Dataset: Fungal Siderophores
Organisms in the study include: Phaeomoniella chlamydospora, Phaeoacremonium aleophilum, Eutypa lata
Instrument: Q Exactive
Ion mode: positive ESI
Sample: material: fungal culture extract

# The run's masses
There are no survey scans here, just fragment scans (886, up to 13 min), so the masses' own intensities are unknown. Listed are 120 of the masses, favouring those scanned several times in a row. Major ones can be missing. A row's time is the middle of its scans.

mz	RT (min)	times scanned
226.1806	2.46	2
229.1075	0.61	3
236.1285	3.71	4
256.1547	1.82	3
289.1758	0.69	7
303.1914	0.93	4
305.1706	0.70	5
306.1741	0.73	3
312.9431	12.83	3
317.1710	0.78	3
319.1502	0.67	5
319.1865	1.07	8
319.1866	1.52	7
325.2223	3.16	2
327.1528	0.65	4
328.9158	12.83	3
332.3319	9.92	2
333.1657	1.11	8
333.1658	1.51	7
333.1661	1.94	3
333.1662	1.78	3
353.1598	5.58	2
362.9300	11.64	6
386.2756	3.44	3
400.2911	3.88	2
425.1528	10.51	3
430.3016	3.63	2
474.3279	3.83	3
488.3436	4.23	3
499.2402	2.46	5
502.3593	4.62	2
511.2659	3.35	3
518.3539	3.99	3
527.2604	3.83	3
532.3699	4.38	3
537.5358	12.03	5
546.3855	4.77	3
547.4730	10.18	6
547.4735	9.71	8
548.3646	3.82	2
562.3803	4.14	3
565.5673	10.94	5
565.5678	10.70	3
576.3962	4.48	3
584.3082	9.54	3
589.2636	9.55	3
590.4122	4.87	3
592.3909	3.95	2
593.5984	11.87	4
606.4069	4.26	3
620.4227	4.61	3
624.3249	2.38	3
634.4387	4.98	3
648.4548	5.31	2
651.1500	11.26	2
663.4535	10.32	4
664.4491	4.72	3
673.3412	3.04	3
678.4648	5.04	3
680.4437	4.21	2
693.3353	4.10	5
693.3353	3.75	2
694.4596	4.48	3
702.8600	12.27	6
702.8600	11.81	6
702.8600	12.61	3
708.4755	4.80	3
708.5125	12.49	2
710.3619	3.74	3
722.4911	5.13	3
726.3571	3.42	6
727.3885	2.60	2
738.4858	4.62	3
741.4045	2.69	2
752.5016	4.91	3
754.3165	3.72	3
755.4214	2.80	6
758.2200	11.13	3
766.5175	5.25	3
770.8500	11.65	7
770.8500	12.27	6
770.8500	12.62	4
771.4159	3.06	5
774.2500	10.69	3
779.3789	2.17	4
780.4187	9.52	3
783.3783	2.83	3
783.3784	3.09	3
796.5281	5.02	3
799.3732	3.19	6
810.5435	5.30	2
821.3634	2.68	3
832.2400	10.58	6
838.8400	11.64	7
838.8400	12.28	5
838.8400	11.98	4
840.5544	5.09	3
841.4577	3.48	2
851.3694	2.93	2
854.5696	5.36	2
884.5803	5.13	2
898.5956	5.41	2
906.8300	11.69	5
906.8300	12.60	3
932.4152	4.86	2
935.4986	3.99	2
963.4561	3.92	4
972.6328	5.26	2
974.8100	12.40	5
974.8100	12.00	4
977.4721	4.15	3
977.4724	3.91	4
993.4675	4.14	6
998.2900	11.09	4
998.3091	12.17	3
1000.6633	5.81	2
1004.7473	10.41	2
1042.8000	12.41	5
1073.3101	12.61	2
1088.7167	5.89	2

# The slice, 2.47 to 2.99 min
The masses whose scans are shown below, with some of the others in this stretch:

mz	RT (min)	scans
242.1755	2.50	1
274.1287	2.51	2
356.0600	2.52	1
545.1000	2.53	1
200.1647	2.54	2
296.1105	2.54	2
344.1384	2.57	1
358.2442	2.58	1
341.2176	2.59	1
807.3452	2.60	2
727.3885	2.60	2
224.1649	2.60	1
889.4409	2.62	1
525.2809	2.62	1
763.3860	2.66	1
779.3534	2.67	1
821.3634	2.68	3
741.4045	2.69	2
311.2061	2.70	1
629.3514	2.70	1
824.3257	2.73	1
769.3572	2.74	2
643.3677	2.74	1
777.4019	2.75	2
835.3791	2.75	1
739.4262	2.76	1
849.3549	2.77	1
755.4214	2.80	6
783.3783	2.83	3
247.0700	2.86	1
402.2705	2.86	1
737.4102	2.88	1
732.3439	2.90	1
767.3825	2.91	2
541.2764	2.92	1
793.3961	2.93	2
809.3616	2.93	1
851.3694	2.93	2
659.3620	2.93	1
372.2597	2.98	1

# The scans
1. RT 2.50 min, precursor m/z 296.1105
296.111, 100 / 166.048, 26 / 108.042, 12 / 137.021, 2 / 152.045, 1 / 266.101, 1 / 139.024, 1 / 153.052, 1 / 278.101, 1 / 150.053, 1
The ion is C12H19NNaO6+. Another ion of the same compound would help confirm this.
Peak formulas, by exact mass: 108.042 = C4H7NNaO+ | 137.021 = C5H6NaO3+ | 166.048 = C6H9NNaO3+ | 266.101 = C11H17NNaO5+ | 296.111 = C12H19NNaO6+ (precursor)

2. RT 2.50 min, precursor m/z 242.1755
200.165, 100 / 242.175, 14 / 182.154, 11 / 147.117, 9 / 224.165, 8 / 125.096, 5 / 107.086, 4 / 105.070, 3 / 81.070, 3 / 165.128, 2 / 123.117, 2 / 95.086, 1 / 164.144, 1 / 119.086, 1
C13H24NO3+; most likely C13H23NO3 as [M+H]+. No structure assigned.
Peak formulas, by exact mass: 125.096 = C8H13O+ | 147.117 = C11H15+ | 182.154 = C11H20NO+ | 200.165 = C11H22NO2+ | 224.165 = C13H22NO2+ | 242.175 = C13H24NO3+ (precursor)

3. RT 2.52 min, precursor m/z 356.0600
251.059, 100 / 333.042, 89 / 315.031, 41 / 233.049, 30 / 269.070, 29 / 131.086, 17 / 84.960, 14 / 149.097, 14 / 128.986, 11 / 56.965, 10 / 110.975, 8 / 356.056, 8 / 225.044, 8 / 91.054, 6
Low-mass fragments fit 131.086 C10H11+, 91.054 C7H7+.

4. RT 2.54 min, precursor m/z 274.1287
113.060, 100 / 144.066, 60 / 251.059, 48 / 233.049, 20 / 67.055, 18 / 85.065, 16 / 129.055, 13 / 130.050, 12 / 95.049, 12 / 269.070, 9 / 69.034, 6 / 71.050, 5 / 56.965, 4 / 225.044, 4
The ion is C12H20NO6+.
Peak formulas, by exact mass: 67.055 = C5H7+ | 69.034 = C4H5O+ | 71.050 = C4H7O+ | 85.065 = C5H9O+ | 95.049 = C6H7O+ | 113.060 = C6H9O2+ | 129.055 = C6H9O3+ | 130.050 = C5H8NO3+ | 144.066 = C6H10NO3+

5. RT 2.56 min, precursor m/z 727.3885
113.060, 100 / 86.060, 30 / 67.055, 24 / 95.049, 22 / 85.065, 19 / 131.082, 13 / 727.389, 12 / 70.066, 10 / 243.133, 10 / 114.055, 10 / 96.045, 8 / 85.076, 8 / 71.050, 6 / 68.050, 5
Level 2: desferricoprogen B | C33H54N6O12 | [M+H]+ | C(CCN(O)C(=O)C=C(C)CCO)C(N)C(=O)OCCC(C)=CC(=O)N(O)CCCC1NC(=O)C(CCCN(O)C(=O)C=C(C)CCO)NC1=O.
Peak formulas, by exact mass: 67.055 = C5H7+ | 68.050 = C4H6N+ | 70.066 = C4H8N+ | 71.050 = C4H7O+ | 85.065 = C5H9O+ (*C=C(C)CCO) | 85.076 = C4H9N2+ | 86.060 = C4H8NO+ | 95.049 = C6H7O+ | 96.045 = C5H6NO+ | 113.060 = C6H9O2+ (*C(=O)C=C(C)CCO) | 114.055 = C5H8NO2+ | 131.082 = C5H11N2O2+ | 727.389 = C33H55N6O12+ (precursor)

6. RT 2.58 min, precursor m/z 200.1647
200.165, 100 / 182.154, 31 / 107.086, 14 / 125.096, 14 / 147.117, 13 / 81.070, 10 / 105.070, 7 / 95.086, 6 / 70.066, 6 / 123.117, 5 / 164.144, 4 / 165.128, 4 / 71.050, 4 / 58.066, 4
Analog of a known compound (CCCC(C)CC(CN)CC(=O)O); mass difference +12.0000, +C. That gives C11H21NO2 ([M+H]+). The link is tentative.
Peak formulas, by exact mass: 71.050 = C4H7O+ | 81.070 = C6H9+ | 95.086 = C7H11+ | 105.070 = C8H9+ | 107.086 = C8H11+ | 123.117 = C9H15+ | 147.117 = C11H15+ | 164.144 = C11H18N+ | 165.128 = C11H17O+ | 182.154 = C11H20NO+ | 200.165 = C11H22NO2+ (precursor)

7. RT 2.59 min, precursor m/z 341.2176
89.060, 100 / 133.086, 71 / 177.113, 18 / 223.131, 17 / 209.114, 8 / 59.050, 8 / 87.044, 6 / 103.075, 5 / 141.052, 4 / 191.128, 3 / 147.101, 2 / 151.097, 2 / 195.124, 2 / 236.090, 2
The ion is C15H33O8+. Class: Organooxygen compounds.
Peak formulas, by exact mass: 59.050 = C3H7O+ | 87.044 = C4H7O2+ | 89.060 = C4H9O2+ | 103.075 = C5H11O2+ | 133.086 = C6H13O3+ | 177.113 = C8H17O4+ | 223.131 = C13H19O3+

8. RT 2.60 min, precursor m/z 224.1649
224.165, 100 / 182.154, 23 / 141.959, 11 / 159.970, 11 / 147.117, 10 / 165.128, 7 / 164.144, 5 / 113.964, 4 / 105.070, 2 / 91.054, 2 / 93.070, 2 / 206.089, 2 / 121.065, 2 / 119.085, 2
The ion is C13H22NO2+.
Peak formulas, by exact mass: 91.054 = C7H7+ | 93.070 = C7H9+ | 105.070 = C8H9+ | 119.085 = C9H11+ | 121.065 = C8H9O+ | 147.117 = C11H15+ | 164.144 = C11H18N+ | 165.128 = C11H17O+ | 182.154 = C11H20NO+ | 224.165 = C13H22NO2+ (precursor)

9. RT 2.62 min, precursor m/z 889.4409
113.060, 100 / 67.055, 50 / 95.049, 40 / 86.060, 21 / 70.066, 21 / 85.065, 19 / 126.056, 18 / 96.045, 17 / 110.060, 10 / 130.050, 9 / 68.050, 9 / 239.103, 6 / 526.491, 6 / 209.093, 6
C39H65N6O17+; most likely C39H64N6O17 as [M+H]+. No structure assigned.
Peak formulas, by exact mass: 67.055 = C5H7+ | 68.050 = C4H6N+ | 70.066 = C4H8N+ | 85.065 = C5H9O+ | 86.060 = C4H8NO+ | 95.049 = C6H7O+ | 96.045 = C5H6NO+ | 110.060 = C6H8NO+ | 113.060 = C6H9O2+ | 126.056 = C6H8NO2+ | 130.050 = C5H8NO3+ | 209.093 = C10H13N2O3+

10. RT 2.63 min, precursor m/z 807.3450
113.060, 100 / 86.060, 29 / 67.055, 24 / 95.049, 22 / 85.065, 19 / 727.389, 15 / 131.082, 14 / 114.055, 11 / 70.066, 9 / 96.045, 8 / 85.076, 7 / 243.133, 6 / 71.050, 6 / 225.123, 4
C33H55N6O15S+; most likely C33H54N6O15S as [M+H]+. No structure assigned.
Peak formulas, by exact mass: 67.055 = C5H7+ | 70.066 = C4H8N+ | 71.050 = C4H7O+ | 85.065 = C5H9O+ | 85.076 = C4H9N2+ | 86.060 = C4H8NO+ | 95.049 = C6H7O+ | 96.045 = C5H6NO+ | 113.060 = C6H9O2+ | 114.055 = C5H8NO2+ | 131.082 = C5H11N2O2+ | 225.123 = C11H17N2O3+ | 727.389 = C33H55N6O12+

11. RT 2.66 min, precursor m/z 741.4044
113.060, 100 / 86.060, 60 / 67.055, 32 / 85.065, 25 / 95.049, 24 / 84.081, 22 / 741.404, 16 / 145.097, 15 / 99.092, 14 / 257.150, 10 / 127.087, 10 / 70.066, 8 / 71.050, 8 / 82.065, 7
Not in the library, but it fragments like desferricoprogen B (CC(=CC(=O)N(O)CCCC(N)C(=O)OCCC(C)=CC(=O)N(O)CCCC1NC(=O)C(CCCN(O)C(=O)C=C(C)CCO)NC1=O)CCO) offset by +14.0157 = +CH2. Formula C34H56N6O12, [M+H]+. Most simply one more CH2 (methylated form or homolog), position undetermined.
Peak formulas, by exact mass: 67.055 = C5H7+ | 70.066 = C4H8N+ | 71.050 = C4H7O+ | 82.065 = C5H8N+ | 84.081 = C5H10N+ | 85.065 = C5H9O+ | 86.060 = C4H8NO+ | 95.049 = C6H7O+ | 99.092 = C5H11N2+ | 113.060 = C6H9O2+ | 145.097 = C6H13N2O2+ | 741.404 = C34H57N6O12+ (precursor)

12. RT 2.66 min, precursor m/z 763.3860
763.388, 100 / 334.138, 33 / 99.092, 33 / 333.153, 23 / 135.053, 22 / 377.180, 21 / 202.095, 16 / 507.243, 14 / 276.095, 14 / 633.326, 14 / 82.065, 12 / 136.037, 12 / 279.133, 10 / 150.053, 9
Elutes with scan 11, and together they fit one molecule, C34H56N6O12, as [M+H]+ there and [M+Na]+ here. The ion is then C34H56N6NaO12+.
Peak formulas, by exact mass: 82.065 = C5H8N+ | 99.092 = C5H11N2+ | 135.053 = C5H8N2NaO+ | 136.037 = C5H7NNaO2+ | 150.053 = C6H9NNaO2+ | 763.388 = C34H56N6NaO12+ (precursor)

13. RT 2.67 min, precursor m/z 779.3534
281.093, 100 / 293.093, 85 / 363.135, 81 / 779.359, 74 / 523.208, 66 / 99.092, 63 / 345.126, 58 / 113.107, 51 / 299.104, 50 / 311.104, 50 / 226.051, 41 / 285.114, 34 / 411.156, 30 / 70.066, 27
Ion formula probably C34H56KN6O12+. Another ion of the same compound would help confirm this.
Peak formulas, by exact mass: 70.066 = C4H8N+ | 99.092 = C5H11N2+ | 113.107 = C6H13N2+ | 779.359 = C34H56KN6O12+ (precursor)

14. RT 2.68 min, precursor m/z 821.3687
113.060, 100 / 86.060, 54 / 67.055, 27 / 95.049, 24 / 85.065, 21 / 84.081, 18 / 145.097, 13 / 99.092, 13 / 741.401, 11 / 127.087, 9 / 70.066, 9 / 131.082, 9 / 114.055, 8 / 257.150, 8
Ion formula probably C34H57N6O15S+.
Peak formulas, by exact mass: 67.055 = C5H7+ | 70.066 = C4H8N+ | 84.081 = C5H10N+ | 85.065 = C5H9O+ | 86.060 = C4H8NO+ | 95.049 = C6H7O+ | 99.092 = C5H11N2+ | 113.060 = C6H9O2+ | 114.055 = C5H8NO2+ | 127.087 = C6H11N2O+ | 131.082 = C5H11N2O2+ | 145.097 = C6H13N2O2+ | 741.401 = C34H57N6O12+

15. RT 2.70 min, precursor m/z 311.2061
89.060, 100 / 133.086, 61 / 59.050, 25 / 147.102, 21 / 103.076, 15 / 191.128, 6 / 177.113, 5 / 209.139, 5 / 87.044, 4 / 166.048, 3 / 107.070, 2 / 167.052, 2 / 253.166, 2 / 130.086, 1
C14H31O7+; most likely C14H30O7 as [M+H]+. No structure assigned. Class: Organooxygen compounds.
Ranked candidates for C14H30O7 [M+H]+: CC(O)COC(C)COCCOCCOCCOCCO (in silico) (0.08) | CC(CO)OCC(C)OCCOCCOCCOCCO (in silico) (0.07) | CC(O)COCCOCCOCCOCCOCC(C)O (in silico) (0.03) | something else (0.82)
Peak formulas, by exact mass: 59.050 = C3H7O+ | 87.044 = C4H7O2+ | 89.060 = C4H9O2+ | 103.076 = C5H11O2+ | 133.086 = C6H13O3+ | 147.102 = C7H15O3+ | 177.113 = C8H17O4+ | 191.128 = C9H19O4+ | 209.139 = C9H21O5+

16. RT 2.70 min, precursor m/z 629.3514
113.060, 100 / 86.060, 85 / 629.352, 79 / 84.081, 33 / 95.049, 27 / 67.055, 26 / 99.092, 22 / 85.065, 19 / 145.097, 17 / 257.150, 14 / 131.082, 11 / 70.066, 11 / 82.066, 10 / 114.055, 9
Low-mass fragments fit 114.055 C5H8NO2+, 99.092 C5H11N2+, 86.060 C4H8NO+, 84.081 C5H10N+, 82.066 C5H8N+, 70.066 C4H8N+, 67.055 C5H7+. Possible markers: 84.081 (lysine or pipecolate immonium). Tentative formulas, best first: C28H49N6O10+ 0.09.

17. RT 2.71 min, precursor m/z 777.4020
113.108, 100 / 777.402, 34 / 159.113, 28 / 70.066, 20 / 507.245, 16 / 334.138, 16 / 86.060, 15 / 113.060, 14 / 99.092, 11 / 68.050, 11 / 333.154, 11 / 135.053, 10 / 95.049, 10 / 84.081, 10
Low-mass fragments fit 113.108 C6H13N2+, 99.092 C5H11N2+, 86.060 C4H8NO+, 84.081 C5H10N+, 70.066 C4H8N+, 68.050 C4H6N+. Possible markers: 70.066 (proline immonium).

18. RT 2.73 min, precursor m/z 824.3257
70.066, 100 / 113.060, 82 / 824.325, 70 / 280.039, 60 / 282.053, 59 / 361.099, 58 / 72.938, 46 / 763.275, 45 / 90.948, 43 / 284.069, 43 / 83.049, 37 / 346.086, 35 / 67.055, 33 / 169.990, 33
Low-mass fragments fit 70.066 C4H8N+, 67.055 C5H7+. Possible markers: 70.066 (proline immonium).

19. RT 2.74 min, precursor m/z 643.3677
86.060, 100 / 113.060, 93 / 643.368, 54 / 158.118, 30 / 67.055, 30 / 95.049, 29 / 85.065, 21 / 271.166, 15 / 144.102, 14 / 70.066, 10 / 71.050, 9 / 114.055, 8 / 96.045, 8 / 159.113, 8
Low-mass fragments fit 114.055 C5H8NO2+, 86.060 C4H8NO+, 70.066 C4H8N+, 67.055 C5H7+.

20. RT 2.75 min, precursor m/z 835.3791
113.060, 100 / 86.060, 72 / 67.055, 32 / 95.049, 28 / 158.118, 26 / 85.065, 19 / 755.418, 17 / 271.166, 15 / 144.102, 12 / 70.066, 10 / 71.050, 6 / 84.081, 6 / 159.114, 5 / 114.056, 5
Low-mass fragments fit 86.060 C4H8NO+, 84.081 C5H10N+, 70.066 C4H8N+, 67.055 C5H7+.

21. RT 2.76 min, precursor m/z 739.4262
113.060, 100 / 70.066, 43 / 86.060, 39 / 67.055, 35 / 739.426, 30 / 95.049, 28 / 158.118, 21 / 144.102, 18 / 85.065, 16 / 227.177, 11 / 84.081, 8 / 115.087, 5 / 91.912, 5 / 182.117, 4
Ion formula probably C32H60N8NaO10+. Another ion of the same compound would help confirm this.
Peak formulas, by exact mass: 67.055 = C5H7+ | 70.066 = C4H8N+ | 84.081 = C5H10N+ | 85.065 = C5H9O+ | 86.060 = C4H8NO+ | 95.049 = C6H7O+ | 113.060 = C6H9O2+ | 115.087 = C5H11N2O+ | 144.102 = C7H14NO2+ | 158.118 = C8H16NO2+ | 182.117 = C10H16NO2+ | 739.426 = C32H60N8NaO10+ (precursor)

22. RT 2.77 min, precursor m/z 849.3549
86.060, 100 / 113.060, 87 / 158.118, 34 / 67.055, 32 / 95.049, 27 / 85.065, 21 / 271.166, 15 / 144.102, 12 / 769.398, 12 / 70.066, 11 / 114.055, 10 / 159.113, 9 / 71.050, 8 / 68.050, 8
Low-mass fragments fit 114.055 C5H8NO2+, 86.060 C4H8NO+, 70.066 C4H8N+, 68.050 C4H6N+, 67.055 C5H7+.

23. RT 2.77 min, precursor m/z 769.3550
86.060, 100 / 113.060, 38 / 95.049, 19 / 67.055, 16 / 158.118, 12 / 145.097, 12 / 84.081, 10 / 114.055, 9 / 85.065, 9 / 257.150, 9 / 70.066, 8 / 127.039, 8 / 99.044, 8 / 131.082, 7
Low-mass fragments fit 114.055 C5H8NO2+, 86.060 C4H8NO+, 84.081 C5H10N+, 70.066 C4H8N+, 67.055 C5H7+.

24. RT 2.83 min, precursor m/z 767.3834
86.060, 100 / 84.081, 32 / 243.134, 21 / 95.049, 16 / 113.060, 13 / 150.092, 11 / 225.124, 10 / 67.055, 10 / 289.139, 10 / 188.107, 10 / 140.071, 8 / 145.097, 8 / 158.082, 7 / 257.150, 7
Ion formula probably C35H55N6O13+. This scan alone may not settle the call.
Peak formulas, by exact mass: 67.055 = C5H7+ | 84.081 = C5H10N+ | 86.060 = C4H8NO+ | 95.049 = C6H7O+ | 113.060 = C6H9O2+ | 140.071 = C7H10NO2+ | 145.097 = C6H13N2O2+ | 150.092 = C9H12NO+ | 158.082 = C7H12NO3+ | 188.107 = C12H14NO+ | 225.124 = C11H17N2O3+

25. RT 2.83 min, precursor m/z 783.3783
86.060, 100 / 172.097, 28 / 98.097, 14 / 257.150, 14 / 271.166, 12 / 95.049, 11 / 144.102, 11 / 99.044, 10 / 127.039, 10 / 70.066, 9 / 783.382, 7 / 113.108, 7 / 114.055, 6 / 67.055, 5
Ion formula probably C35H55N6O14+.
Peak formulas, by exact mass: 67.055 = C5H7+ | 70.066 = C4H8N+ | 86.060 = C4H8NO+ | 95.049 = C6H7O+ | 98.097 = C6H12N+ | 99.044 = C5H7O2+ | 113.108 = C6H13N2+ | 114.055 = C5H8NO2+ | 127.039 = C6H7O3+ | 144.102 = C7H14NO2+ | 172.097 = C8H14NO3+ | 783.382 = C35H55N6O14+ (precursor)

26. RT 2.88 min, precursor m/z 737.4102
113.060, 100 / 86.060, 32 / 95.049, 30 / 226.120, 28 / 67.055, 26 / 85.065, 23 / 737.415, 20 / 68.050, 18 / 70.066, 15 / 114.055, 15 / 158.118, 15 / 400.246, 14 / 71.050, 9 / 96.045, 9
Low-mass fragments fit 114.055 C5H8NO2+, 86.060 C4H8NO+, 70.066 C4H8N+, 68.050 C4H6N+, 67.055 C5H7+. Possible markers: 70.066 (proline immonium).

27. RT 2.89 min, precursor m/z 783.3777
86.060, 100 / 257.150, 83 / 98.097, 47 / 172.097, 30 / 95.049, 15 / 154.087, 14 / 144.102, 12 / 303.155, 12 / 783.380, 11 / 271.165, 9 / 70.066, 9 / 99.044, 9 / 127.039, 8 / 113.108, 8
Ion formula probably C35H55N6O14+.
Peak formulas, by exact mass: 70.066 = C4H8N+ | 86.060 = C4H8NO+ | 95.049 = C6H7O+ | 98.097 = C6H12N+ | 99.044 = C5H7O2+ | 113.108 = C6H13N2+ | 127.039 = C6H7O3+ | 144.102 = C7H14NO2+ | 154.087 = C8H12NO2+ | 172.097 = C8H14NO3+ | 783.380 = C35H55N6O14+ (precursor)

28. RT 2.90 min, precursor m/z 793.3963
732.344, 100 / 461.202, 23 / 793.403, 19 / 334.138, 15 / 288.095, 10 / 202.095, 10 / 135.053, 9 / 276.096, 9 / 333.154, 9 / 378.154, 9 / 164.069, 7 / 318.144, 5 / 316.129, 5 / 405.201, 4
C35H58N6NaO13+; most likely C35H58N6O13 as [M+Na]+. No structure assigned. Another ion of the same compound would help confirm this.
Peak formulas, by exact mass: 135.053 = C5H8N2NaO+ | 164.069 = C7H11NNaO2+ | 202.095 = C9H13N3NaO+ | 732.344 = C33H51N5NaO12+ | 793.403 = C35H58N6NaO13+ (precursor)

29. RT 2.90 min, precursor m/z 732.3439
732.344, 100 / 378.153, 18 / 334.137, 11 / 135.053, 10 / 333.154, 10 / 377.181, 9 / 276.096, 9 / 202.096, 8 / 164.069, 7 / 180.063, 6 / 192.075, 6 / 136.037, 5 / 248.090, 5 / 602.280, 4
The ion is C33H51N5NaO12+. Another ion of the same compound would help confirm this.
Peak formulas, by exact mass: 135.053 = C5H8N2NaO+ | 136.037 = C5H7NNaO2+ | 180.063 = C7H11NNaO3+ | 732.344 = C33H51N5NaO12+ (precursor)

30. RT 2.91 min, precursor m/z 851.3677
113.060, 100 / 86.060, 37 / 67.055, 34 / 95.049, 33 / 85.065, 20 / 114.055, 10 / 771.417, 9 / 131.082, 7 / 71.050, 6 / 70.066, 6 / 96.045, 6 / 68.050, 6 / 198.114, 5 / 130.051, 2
Low-mass fragments fit 114.055 C5H8NO2+, 86.060 C4H8NO+, 70.066 C4H8N+, 68.050 C4H6N+, 67.055 C5H7+.

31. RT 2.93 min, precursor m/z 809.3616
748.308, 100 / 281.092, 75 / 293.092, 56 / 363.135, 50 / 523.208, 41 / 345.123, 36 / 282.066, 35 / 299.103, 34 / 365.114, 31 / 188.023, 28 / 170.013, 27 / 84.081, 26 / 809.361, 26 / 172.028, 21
Ion formula probably C35H58KN6O13+. Another ion of the same compound would help confirm this.
Peak formulas, by exact mass: 84.081 = C5H10N+ | 748.308 = C34H51KN3O13+ | 809.361 = C35H58KN6O13+ (precursor)

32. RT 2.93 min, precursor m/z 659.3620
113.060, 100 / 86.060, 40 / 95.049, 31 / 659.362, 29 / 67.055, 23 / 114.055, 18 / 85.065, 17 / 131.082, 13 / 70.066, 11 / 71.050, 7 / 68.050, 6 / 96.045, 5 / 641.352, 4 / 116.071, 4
Low-mass fragments fit 114.055 C5H8NO2+, 86.060 C4H8NO+, 70.066 C4H8N+, 68.050 C4H6N+, 67.055 C5H7+. Tentative formulas, best first: C28H55N2O15+ 0.10.

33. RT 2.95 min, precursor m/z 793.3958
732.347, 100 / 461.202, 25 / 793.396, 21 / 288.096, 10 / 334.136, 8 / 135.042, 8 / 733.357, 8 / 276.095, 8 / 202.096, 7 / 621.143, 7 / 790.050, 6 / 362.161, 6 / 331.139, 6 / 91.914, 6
C35H58N6NaO13+; most likely C35H58N6O13 as [M+Na]+. No structure assigned. Another ion of the same compound would help confirm this.
Peak formulas, by exact mass: 732.347 = C33H51N5NaO12+ | 793.396 = C35H58N6NaO13+ (precursor)

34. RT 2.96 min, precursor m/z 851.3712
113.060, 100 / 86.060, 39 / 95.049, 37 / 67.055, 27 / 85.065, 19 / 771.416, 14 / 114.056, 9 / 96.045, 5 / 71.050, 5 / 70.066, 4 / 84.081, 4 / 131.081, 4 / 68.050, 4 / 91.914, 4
Low-mass fragments fit 114.056 C5H8NO2+, 86.060 C4H8NO+, 67.055 C5H7+.

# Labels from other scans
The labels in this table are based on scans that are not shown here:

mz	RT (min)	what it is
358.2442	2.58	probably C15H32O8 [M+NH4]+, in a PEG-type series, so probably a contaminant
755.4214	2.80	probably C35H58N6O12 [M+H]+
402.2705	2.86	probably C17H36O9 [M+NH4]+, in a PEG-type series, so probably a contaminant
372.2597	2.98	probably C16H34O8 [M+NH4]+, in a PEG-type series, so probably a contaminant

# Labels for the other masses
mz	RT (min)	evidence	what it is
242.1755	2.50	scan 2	probably C13H23NO3 [M+H]+
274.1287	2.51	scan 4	C12H20NO6+
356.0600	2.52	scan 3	no label
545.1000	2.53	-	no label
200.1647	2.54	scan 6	probably C11H21NO2 [M+H]+
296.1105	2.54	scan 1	probably C12H19NNaO6+
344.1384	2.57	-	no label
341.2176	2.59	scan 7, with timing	probably [M+H]+ of the molecule that gives 358.2442 (C15H32O8), in a PEG-type series, so probably a contaminant
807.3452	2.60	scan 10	probably C33H54N6O15S [M+H]+
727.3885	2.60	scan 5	putatively desferricoprogen B, C33H54N6O12 [M+H]+
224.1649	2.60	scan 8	C13H22NO2+
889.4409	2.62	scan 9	probably C39H64N6O17 [M+H]+
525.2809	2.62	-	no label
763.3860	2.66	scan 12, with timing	probably [M+Na]+ of the molecule that gives 741.4045 (C34H56N6O12)
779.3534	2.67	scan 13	tentatively C34H56KN6O12+
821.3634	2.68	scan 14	tentatively C34H57N6O15S+
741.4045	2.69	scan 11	probably C34H56N6O12 [M+H]+
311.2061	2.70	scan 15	probably C14H30O7 [M+H]+
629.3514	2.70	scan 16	no label
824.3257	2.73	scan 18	no label
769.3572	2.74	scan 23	no label
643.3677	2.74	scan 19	no label
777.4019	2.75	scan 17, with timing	probably [M+Na]+ of the molecule that gives 755.4214 (C35H58N6O12)
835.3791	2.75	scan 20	no label
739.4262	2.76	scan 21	tentatively C32H60N8NaO10+
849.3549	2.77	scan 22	no label
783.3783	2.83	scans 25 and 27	tentatively C35H55N6O14+
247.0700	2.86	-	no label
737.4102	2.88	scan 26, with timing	probably [M+H-H2O]+ of the molecule that gives 755.4214 (C35H58N6O12)
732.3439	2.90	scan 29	probably C33H51N5NaO12+
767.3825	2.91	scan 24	tentatively C35H55N6O13+
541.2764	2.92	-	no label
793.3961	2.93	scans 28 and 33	probably C35H58N6O13 [M+Na]+
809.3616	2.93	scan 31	tentatively C35H58KN6O13+
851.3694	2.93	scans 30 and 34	no label
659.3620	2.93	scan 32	no label

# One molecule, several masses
- At 2.58 min, 2 masses probably come from one molecule, C15H32O8, in a PEG-type series, so probably a contaminant: 358.2442 [M+NH4]+ and 341.2176 [M+H]+.
- At 2.69 min, 2 masses probably come from one molecule, C34H56N6O12: 741.4045 [M+H]+ and 763.3860 [M+Na]+.
- At 2.80 min, 3 masses probably come from one molecule, C35H58N6O12: 755.4214 [M+H]+, 777.4019 [M+Na]+ and 737.4102 [M+H-H2O]+.